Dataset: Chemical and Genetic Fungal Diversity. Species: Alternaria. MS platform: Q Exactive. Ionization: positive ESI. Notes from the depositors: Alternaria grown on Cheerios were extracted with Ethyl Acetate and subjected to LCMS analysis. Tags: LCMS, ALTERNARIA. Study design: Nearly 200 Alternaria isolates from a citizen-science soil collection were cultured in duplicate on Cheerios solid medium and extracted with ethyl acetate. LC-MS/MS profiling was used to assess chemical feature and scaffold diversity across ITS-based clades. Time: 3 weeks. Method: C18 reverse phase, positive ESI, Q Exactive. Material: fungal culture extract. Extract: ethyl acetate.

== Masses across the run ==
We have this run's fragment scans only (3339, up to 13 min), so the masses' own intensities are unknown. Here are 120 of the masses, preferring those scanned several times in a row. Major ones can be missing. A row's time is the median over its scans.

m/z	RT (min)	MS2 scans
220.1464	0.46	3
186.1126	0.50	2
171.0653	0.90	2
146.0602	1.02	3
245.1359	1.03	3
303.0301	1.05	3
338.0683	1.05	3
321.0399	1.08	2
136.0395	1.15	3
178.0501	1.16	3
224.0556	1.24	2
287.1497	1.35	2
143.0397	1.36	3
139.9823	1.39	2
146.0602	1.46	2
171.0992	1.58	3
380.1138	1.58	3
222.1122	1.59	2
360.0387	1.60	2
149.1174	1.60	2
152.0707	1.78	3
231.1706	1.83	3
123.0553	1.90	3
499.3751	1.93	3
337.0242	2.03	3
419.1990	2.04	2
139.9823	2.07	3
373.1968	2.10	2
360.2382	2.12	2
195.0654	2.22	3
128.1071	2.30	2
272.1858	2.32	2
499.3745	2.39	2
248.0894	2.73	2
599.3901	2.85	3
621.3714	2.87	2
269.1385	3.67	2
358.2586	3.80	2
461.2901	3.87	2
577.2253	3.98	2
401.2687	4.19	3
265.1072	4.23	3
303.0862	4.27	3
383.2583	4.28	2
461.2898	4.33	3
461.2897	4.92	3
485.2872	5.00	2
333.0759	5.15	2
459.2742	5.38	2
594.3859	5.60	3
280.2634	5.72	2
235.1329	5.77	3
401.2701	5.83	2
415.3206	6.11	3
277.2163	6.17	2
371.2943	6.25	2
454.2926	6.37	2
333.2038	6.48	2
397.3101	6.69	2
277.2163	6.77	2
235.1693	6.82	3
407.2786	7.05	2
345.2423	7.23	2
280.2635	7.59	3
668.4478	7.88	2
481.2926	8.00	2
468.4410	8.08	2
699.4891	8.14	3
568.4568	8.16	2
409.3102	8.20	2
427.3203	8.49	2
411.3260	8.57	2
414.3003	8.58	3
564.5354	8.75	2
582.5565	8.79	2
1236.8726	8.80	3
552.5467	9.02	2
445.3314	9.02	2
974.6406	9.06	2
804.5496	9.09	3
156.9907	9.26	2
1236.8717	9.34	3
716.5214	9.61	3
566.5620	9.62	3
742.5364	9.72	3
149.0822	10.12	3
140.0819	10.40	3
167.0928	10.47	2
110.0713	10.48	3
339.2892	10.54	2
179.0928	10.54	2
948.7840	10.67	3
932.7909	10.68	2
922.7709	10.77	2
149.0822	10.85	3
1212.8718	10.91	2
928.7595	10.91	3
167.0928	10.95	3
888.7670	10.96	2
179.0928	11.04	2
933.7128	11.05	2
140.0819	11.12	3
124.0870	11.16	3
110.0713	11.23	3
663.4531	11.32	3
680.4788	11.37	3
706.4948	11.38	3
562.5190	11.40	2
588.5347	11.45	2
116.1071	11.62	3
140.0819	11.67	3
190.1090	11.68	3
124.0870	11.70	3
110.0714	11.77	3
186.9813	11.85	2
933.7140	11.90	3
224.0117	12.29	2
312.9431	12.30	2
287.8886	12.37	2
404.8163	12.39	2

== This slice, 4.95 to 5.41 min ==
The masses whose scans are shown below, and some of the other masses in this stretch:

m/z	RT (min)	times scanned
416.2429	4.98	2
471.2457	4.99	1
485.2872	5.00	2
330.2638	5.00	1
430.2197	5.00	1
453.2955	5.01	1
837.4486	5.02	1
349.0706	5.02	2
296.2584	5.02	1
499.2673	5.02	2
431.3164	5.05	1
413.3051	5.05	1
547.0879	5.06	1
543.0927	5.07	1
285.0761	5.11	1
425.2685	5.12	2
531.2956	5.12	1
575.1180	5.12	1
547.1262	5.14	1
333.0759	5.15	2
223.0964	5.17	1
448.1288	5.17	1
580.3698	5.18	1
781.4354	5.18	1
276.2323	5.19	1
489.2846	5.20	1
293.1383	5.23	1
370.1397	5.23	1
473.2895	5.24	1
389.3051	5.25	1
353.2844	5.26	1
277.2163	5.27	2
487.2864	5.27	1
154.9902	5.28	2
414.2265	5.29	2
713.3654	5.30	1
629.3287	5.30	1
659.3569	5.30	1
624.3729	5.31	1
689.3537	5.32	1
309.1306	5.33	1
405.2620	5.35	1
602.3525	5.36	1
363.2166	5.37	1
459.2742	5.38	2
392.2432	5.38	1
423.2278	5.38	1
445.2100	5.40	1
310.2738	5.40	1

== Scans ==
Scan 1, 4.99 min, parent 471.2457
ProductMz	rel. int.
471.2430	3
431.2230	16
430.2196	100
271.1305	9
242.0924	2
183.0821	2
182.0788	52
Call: Tentative composition C24H36N2NaO6+. Another ion of the same compound would help confirm this. Estimated probability 0.73.
Annotated peaks:
  182.0788 C7H13NNaO3+
  271.1305 C15H20NaO3+
  430.2196 C22H33NNaO6+
  471.2430 C24H36N2NaO6+ precursor

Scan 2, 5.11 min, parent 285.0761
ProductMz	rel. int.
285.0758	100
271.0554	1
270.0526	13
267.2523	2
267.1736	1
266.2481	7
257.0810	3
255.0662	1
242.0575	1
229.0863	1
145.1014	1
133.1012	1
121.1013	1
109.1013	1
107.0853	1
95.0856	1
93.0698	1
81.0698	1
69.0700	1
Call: Tentative composition C16H13O5+. May be an in-source fragment. Estimated probability 0.77.
Annotated peaks:
  229.0863 C14H13O3+
  255.0662 C15H11O4+
  257.0810 C15H13O4+
  270.0526 C15H10O5+•
  285.0758 C16H13O5+ precursor

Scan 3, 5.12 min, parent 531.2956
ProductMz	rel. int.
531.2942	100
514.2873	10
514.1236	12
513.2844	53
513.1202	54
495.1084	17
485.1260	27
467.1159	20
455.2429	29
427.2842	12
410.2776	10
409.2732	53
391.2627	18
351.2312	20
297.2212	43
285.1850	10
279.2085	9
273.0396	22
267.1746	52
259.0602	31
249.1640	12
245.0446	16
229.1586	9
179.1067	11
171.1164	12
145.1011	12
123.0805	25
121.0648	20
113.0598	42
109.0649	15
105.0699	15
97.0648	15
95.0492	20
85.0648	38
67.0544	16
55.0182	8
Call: Tentative composition C30H43O8+. Estimated probability 0.63.
Annotated peaks:
  55.0182 C3H3O+
  67.0544 C5H7+
  85.0648 C5H9O+
  95.0492 C6H7O+
  97.0648 C6H9O+
  105.0699 C8H9+
  109.0649 C7H9O+
  113.0598 C6H9O2+
  121.0648 C8H9O+
  123.0805 C8H11O+
  145.1011 C11H13+
  171.1164 C13H15+
  179.1067 C11H15O2+
  229.1586 C16H21O+
  245.0446 C13H9O5+
  249.1640 C19H21+
  259.0602 C14H11O5+
  267.1746 C19H23O+
  273.0396 C14H9O6+
  285.1850 C19H25O2+
  297.2212 C21H29O+
  351.2312 C24H31O2+
  391.2627 C27H35O2+
  409.2732 C27H37O3+
  427.2842 C27H39O4+
  455.2429 C27H35O6+
  513.2844 C30H41O7+
  531.2942 C30H43O8+ precursor

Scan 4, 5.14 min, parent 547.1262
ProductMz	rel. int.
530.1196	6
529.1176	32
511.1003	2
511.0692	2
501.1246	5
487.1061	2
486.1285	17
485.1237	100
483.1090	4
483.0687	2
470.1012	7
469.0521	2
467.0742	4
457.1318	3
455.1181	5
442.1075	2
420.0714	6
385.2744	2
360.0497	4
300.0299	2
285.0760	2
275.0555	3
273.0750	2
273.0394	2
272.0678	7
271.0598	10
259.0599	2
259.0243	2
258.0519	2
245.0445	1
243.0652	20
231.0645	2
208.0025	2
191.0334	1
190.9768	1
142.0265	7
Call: Ion C29H23O11+, likely [M+H]+ of C29H22O11; structure open. Estimated probability 0.80.
Annotated peaks:
  243.0652 C14H11O4+
  271.0598 C15H11O5+
  485.1237 C28H21O8+

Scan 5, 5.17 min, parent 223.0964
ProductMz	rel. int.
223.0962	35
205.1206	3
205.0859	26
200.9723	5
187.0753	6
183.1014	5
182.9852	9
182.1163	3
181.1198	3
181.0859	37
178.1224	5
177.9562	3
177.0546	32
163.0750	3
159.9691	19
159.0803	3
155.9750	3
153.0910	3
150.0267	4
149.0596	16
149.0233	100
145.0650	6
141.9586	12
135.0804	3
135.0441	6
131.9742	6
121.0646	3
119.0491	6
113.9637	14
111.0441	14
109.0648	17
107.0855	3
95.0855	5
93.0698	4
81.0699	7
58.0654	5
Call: Tentatively Diethyl phthalate, CCOC(=O)c1ccccc1C(=O)OCC (C12H14O4, [M+H]+). Estimated probability 0.65.
Structure candidates for C12H14O4 [M+H]+, most likely first:
  Diethyl phthalate, CCOC(=O)c1ccccc1C(=O)OCC 65%
  something else 35%
Annotated peaks:
  81.0699 C6H9+
  95.0855 C7H11+
  109.0648 C7H9O+
  111.0441 C6H7O2+
  119.0491 C8H7O+
  135.0441 C8H7O2+
  145.0650 C10H9O+
  149.0233 C8H5O3+
  149.0596 C9H9O2+
  177.0546 C10H9O3+
  181.0859 C10H13O3+
  187.0753 C12H11O2+
  205.0859 C12H13O3+
  223.0962 C12H15O4+ precursor

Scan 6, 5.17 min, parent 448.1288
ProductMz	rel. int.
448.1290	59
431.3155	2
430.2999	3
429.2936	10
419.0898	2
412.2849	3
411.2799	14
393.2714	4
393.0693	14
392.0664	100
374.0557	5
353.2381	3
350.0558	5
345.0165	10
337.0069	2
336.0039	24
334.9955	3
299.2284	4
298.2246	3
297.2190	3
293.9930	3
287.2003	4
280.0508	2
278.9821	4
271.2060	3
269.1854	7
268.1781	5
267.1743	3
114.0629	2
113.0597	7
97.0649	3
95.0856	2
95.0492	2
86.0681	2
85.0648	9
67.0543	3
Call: Reads as metal adduct ion. Estimated probability 0.50.

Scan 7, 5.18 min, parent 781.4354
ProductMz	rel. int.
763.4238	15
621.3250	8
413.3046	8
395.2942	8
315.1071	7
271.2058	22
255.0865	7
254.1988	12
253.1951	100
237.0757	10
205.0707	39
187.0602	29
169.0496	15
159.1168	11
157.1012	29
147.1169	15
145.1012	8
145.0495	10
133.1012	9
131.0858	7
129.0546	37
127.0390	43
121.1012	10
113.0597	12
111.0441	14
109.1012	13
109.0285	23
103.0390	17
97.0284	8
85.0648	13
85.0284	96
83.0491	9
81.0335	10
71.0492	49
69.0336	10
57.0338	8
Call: Ion C41H65O14+, likely [M+H]+ of C41H64O14; structure open. Estimated probability 0.81.
Annotated peaks:
  57.0338 C3H5O+
  69.0336 C4H5O+
  71.0492 C4H7O+
  81.0335 C5H5O+
  83.0491 C5H7O+
  85.0284 C4H5O2+
  85.0648 C5H9O+
  97.0284 C5H5O2+
  103.0390 C4H7O3+
  109.0285 C6H5O2+
  109.1012 C8H13+
  111.0441 C6H7O2+
  113.0597 C6H9O2+
  127.0390 C6H7O3+
  129.0546 C6H9O3+
  131.0858 C10H11+
  133.1012 C10H13+
  145.0495 C6H9O4+
  145.1012 C11H13+
  147.1169 C11H15+
  157.1012 C12H13+
  159.1168 C12H15+
  169.0496 C8H9O4+
  187.0602 C8H11O5+
  205.0707 C8H13O6+
  237.0757 C12H13O5+
  253.1951 C19H25+
  255.0865 C12H15O6+
  271.2058 C19H27O+
  315.1071 C14H19O8+
  395.2942 C27H39O2+
  413.3046 C27H41O3+

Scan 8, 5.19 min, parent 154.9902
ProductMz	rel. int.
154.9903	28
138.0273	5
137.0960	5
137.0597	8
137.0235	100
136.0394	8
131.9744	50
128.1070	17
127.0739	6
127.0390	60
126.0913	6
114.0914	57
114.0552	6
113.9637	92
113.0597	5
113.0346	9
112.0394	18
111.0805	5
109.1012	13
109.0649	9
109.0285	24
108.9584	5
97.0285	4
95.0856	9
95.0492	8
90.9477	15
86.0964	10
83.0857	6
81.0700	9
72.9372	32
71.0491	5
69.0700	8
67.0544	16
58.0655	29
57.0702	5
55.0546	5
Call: Probably not a sample metabolite as such: iron adduct ion, FeC4H7N2O+. This scan alone may not settle the call. Estimated probability 0.91.

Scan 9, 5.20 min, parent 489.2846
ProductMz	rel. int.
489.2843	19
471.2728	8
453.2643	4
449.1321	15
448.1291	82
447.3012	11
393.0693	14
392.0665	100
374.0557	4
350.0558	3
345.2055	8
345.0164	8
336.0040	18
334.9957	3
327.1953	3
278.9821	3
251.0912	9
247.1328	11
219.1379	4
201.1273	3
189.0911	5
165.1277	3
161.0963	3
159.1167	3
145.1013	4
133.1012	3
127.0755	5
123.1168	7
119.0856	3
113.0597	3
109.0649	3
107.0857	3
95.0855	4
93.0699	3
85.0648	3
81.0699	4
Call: The ion is C28H41O7+. This scan alone may not settle the call. Much of the strong signal is not assigned to this ion.

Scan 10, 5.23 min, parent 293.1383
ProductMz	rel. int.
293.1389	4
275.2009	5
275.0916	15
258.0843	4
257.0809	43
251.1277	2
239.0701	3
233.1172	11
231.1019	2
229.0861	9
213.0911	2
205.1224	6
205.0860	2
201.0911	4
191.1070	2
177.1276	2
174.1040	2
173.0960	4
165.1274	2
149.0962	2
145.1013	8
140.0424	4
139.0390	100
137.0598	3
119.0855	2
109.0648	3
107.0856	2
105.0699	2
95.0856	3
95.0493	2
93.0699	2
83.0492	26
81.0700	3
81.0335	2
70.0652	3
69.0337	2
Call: Ion C16H21O5+, likely [M+H]+ of C16H20O5; structure open. Estimated probability 0.83.
Annotated peaks:
  83.0492 C5H7O+
  139.0390 C7H7O3+
  145.1013 C11H13+
  173.0960 C12H13O+
  201.0911 C13H13O2+
  205.1224 C13H17O2+
  229.0861 C14H13O3+
  233.1172 C14H17O3+
  293.1389 C16H21O5+ precursor

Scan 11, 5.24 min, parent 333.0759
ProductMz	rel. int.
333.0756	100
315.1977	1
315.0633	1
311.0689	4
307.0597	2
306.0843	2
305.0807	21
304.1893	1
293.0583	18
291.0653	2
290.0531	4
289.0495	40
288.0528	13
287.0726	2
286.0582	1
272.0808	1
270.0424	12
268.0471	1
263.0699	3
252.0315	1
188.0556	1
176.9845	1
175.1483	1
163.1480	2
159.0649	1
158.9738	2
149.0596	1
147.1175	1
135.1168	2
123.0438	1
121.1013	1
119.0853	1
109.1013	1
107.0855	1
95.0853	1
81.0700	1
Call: Ion C20H13O5+, likely [M+H]+ of C20H12O5; structure open. This scan alone may not settle the call. Estimated probability 0.70.
Annotated peaks:
  263.0699 C17H11O3+
  291.0653 C18H11O4+
  305.0807 C19H13O4+
  307.0597 C18H11O5+
  333.0756 C20H13O5+ precursor

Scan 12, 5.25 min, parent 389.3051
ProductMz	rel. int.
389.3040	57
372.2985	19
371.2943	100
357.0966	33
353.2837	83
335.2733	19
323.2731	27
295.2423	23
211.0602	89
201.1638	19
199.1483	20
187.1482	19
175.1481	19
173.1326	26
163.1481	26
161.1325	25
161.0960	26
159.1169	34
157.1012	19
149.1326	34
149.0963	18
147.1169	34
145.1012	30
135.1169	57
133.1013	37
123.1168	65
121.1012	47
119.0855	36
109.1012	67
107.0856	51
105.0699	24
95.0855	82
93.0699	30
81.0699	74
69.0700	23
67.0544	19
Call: Ion C25H41O3+, likely [M+H]+ of C25H40O3; structure open. Estimated probability 0.76.
Annotated peaks:
  67.0544 C5H7+
  69.0700 C5H9+
  81.0699 C6H9+
  93.0699 C7H9+
  95.0855 C7H11+
  105.0699 C8H9+
  107.0856 C8H11+
  109.1012 C8H13+
  119.0855 C9H11+
  123.1168 C9H15+
  133.1013 C10H13+
  135.1169 C10H15+
  145.1012 C11H13+
  147.1169 C11H15+
  149.0963 C10H13O+
  149.1326 C11H17+
  157.1012 C12H13+
  159.1169 C12H15+
  161.0960 C11H13O+
  161.1325 C12H17+
  163.1481 C12H19+
  173.1326 C13H17+
  175.1481 C13H19+
  187.1482 C14H19+
  199.1483 C15H19+
  201.1638 C15H21+
  295.2423 C22H31+
  323.2731 C24H35+
  335.2733 C25H35+
  353.2837 C25H37O+
  371.2943 C25H39O2+
  389.3040 C25H41O3+ precursor

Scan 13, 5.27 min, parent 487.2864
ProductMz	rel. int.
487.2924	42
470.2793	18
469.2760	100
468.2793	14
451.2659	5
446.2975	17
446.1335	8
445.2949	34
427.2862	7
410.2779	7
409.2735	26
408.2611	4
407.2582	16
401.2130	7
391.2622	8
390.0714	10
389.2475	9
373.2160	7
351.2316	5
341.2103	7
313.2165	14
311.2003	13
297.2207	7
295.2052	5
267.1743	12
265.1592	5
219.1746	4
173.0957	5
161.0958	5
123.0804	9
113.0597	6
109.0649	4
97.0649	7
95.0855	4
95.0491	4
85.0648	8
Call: Neutral losses: H2O to 469.2760. Low-mass fragments fit 123.0804 C8H11O+, 113.0597 C6H9O2+, 97.0649 C6H9O+, 85.0648 C5H9O+. No formula scored well. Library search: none.

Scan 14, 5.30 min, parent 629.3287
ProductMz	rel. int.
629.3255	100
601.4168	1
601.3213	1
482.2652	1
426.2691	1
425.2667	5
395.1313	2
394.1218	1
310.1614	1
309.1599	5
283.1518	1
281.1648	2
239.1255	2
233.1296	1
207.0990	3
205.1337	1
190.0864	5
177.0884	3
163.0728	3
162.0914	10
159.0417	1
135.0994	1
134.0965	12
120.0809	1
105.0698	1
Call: Low-mass fragments fit 134.0965 C9H12N+, 120.0809 C8H10N+, 105.0698 C8H9+. No formula scored well. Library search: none.

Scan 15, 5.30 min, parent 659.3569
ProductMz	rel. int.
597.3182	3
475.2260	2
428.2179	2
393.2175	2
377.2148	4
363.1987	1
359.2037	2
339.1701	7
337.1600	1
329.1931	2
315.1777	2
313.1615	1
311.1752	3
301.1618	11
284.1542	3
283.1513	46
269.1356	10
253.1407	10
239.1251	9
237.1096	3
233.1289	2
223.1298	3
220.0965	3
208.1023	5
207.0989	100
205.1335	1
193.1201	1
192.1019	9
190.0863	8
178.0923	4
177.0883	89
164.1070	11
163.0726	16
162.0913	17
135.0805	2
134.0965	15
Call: Low-mass fragments fit 164.1070 C10H14NO+, 134.0965 C9H12N+. No formula scored well. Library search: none.

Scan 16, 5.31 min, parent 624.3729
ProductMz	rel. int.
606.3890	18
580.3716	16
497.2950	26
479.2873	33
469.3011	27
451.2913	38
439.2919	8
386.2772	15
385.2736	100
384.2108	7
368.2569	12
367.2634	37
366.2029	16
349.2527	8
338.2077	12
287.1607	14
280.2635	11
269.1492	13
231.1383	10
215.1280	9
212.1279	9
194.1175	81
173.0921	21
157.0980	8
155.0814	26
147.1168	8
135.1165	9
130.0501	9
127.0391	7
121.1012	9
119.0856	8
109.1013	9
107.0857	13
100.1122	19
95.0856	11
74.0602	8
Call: Low-mass fragments fit 173.0921 C7H13N2O3+, 155.0814 C7H11N2O2+, 147.1168 C11H15+, 135.1165 C10H15+, 130.0501 C5H8NO3+, 127.0391 C6H7O3+, 119.0856 C9H11+, 109.1013 C8H13+, 107.0857 C8H11+, 100.1122 C6H14N+, 95.0856 C7H11+, 74.0602 C3H8NO+. No formula scored well. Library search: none.

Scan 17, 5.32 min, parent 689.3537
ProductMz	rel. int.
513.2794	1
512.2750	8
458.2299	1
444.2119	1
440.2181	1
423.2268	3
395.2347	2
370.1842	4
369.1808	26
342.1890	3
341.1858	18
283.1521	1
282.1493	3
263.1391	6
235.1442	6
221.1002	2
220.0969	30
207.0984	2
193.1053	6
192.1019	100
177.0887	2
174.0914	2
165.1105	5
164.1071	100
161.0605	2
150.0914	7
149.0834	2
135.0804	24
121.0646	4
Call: Low-mass fragments fit 164.1071 C10H14NO+, 150.0914 C9H12NO+, 135.0804 C9H11O+. No formula scored well. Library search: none.

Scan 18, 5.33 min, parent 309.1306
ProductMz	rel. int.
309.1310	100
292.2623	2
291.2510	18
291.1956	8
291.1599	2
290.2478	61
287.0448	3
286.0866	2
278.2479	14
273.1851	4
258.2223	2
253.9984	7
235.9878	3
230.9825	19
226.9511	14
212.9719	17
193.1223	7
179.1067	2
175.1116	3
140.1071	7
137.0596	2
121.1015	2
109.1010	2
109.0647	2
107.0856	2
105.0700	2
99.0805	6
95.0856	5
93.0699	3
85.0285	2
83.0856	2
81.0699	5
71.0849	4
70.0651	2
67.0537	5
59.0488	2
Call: Tentative composition C12H17N6O4+. The call may need more than this one scan.

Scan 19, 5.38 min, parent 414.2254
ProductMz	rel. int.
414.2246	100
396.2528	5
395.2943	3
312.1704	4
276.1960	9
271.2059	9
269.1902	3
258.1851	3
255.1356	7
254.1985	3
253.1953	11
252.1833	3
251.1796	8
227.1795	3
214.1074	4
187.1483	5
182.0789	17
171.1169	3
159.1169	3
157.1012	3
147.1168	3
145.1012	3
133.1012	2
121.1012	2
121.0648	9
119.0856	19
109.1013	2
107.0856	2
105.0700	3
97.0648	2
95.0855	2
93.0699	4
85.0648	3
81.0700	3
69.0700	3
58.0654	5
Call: Ion C22H33NNaO5+, likely [M+Na]+ of C22H33NO5; structure open. Another ion of the same compound would help confirm this. Estimated probability 0.79.
Annotated peaks:
  58.0654 C3H8N+
  69.0700 C5H9+
  81.0700 C6H9+
  85.0648 C5H9O+
  93.0699 C7H9+
  95.0855 C7H11+
  97.0648 C6H9O+
  105.0700 C8H9+
  107.0856 C8H11+
  109.1013 C8H13+
  119.0856 C9H11+
  121.0648 C8H9O+
  133.1012 C10H13+
  145.1012 C11H13+
  147.1168 C11H15+
  157.1012 C12H13+
  159.1169 C12H15+
  171.1169 C13H15+
  182.0789 C7H13NNaO3+
  187.1483 C14H19+
  214.1074 C10H16NO4+
  227.1795 C17H23+
  251.1796 C19H23+
  253.1953 C19H25+
  255.1356 C15H20NaO2+
  258.1851 C17H24NO+
  269.1902 C19H25O+
  271.2059 C19H27O+
  276.1960 C17H26NO2+
  312.1704 C18H25NaO3+•
  414.2246 C22H33NNaO5+ precursor

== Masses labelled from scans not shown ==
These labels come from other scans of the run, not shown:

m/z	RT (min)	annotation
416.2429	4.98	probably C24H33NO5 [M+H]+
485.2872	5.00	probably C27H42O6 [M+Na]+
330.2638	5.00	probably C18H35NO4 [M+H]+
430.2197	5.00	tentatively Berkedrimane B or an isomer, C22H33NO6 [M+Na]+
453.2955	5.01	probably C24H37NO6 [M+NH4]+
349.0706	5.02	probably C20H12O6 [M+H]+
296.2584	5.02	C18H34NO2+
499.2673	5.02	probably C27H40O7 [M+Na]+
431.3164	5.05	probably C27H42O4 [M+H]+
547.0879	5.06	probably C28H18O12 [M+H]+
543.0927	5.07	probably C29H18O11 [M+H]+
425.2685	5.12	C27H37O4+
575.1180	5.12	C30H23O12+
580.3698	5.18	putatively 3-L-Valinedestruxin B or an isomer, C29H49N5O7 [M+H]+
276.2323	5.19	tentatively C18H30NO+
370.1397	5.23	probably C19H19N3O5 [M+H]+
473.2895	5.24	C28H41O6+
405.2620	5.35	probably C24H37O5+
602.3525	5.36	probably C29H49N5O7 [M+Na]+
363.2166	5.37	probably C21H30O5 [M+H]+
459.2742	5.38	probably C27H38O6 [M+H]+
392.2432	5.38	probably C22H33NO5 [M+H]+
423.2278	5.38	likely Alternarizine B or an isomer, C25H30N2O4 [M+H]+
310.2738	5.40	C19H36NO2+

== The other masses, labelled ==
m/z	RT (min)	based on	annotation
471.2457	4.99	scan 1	tentatively C24H36N2NaO6+
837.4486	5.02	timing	probably [2M+Na]+ of the molecule that gives 430.2197 (tentatively Berkedrimane B or an isomer)
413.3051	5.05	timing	probably [M+H-H2O]+ of the molecule that gives 431.3164 (C27H42O4)
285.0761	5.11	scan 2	tentatively C16H13O5+
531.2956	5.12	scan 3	tentatively C30H43O8+
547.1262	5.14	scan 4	probably C29H22O11 [M+H]+
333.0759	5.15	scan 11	probably C20H12O5 [M+H]+
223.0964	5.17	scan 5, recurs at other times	tentatively Diethyl phthalate, C12H14O4 [M+H]+, usually a lab contaminant (perhaps background, or a peak's tail)
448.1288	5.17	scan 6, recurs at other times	probably a metal adduct ion (perhaps background, or a peak's tail)
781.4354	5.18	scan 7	probably C41H64O14 [M+H]+
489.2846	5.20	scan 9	probably C28H41O7+ (the spectrum may be mixed)
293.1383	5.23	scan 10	probably C16H20O5 [M+H]+
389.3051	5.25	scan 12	probably C25H40O3 [M+H]+
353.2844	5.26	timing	probably [M+H-2H2O]+ of the molecule that gives 389.3051 (C25H40O3)
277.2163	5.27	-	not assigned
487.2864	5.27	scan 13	not assigned
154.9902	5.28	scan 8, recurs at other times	probably an iron adduct ion (perhaps background, or a peak's tail)
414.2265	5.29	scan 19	probably C22H33NO5 [M+Na]+
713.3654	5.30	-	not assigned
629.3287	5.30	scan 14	not assigned
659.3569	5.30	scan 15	not assigned
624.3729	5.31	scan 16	not assigned
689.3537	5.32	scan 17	not assigned
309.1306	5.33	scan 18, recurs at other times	tentatively C12H17N6O4+ (perhaps background, or a peak's tail)
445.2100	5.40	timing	probably [M+Na]+ of the molecule that gives 423.2278 (likely Alternarizine B or an isomer)

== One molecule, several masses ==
- At 5.00 min, 2 masses probably come from one molecule, tentatively Berkedrimane B or an isomer (C22H33NO6): 430.2197 [M+Na]+ and 837.4486 [2M+Na]+.
- At 5.05 min, 2 masses probably come from one molecule, C27H42O4: 431.3164 [M+H]+ and 413.3051 [M+H-H2O]+.
- At 5.25 min, 2 masses probably come from one molecule, C25H40O3: 389.3051 [M+H]+ and 353.2844 [M+H-2H2O]+.
- At 5.38 min, 2 masses probably come from one molecule, likely Alternarizine B or an isomer (C25H30N2O4): 423.2278 [M+H]+ and 445.2100 [M+Na]+.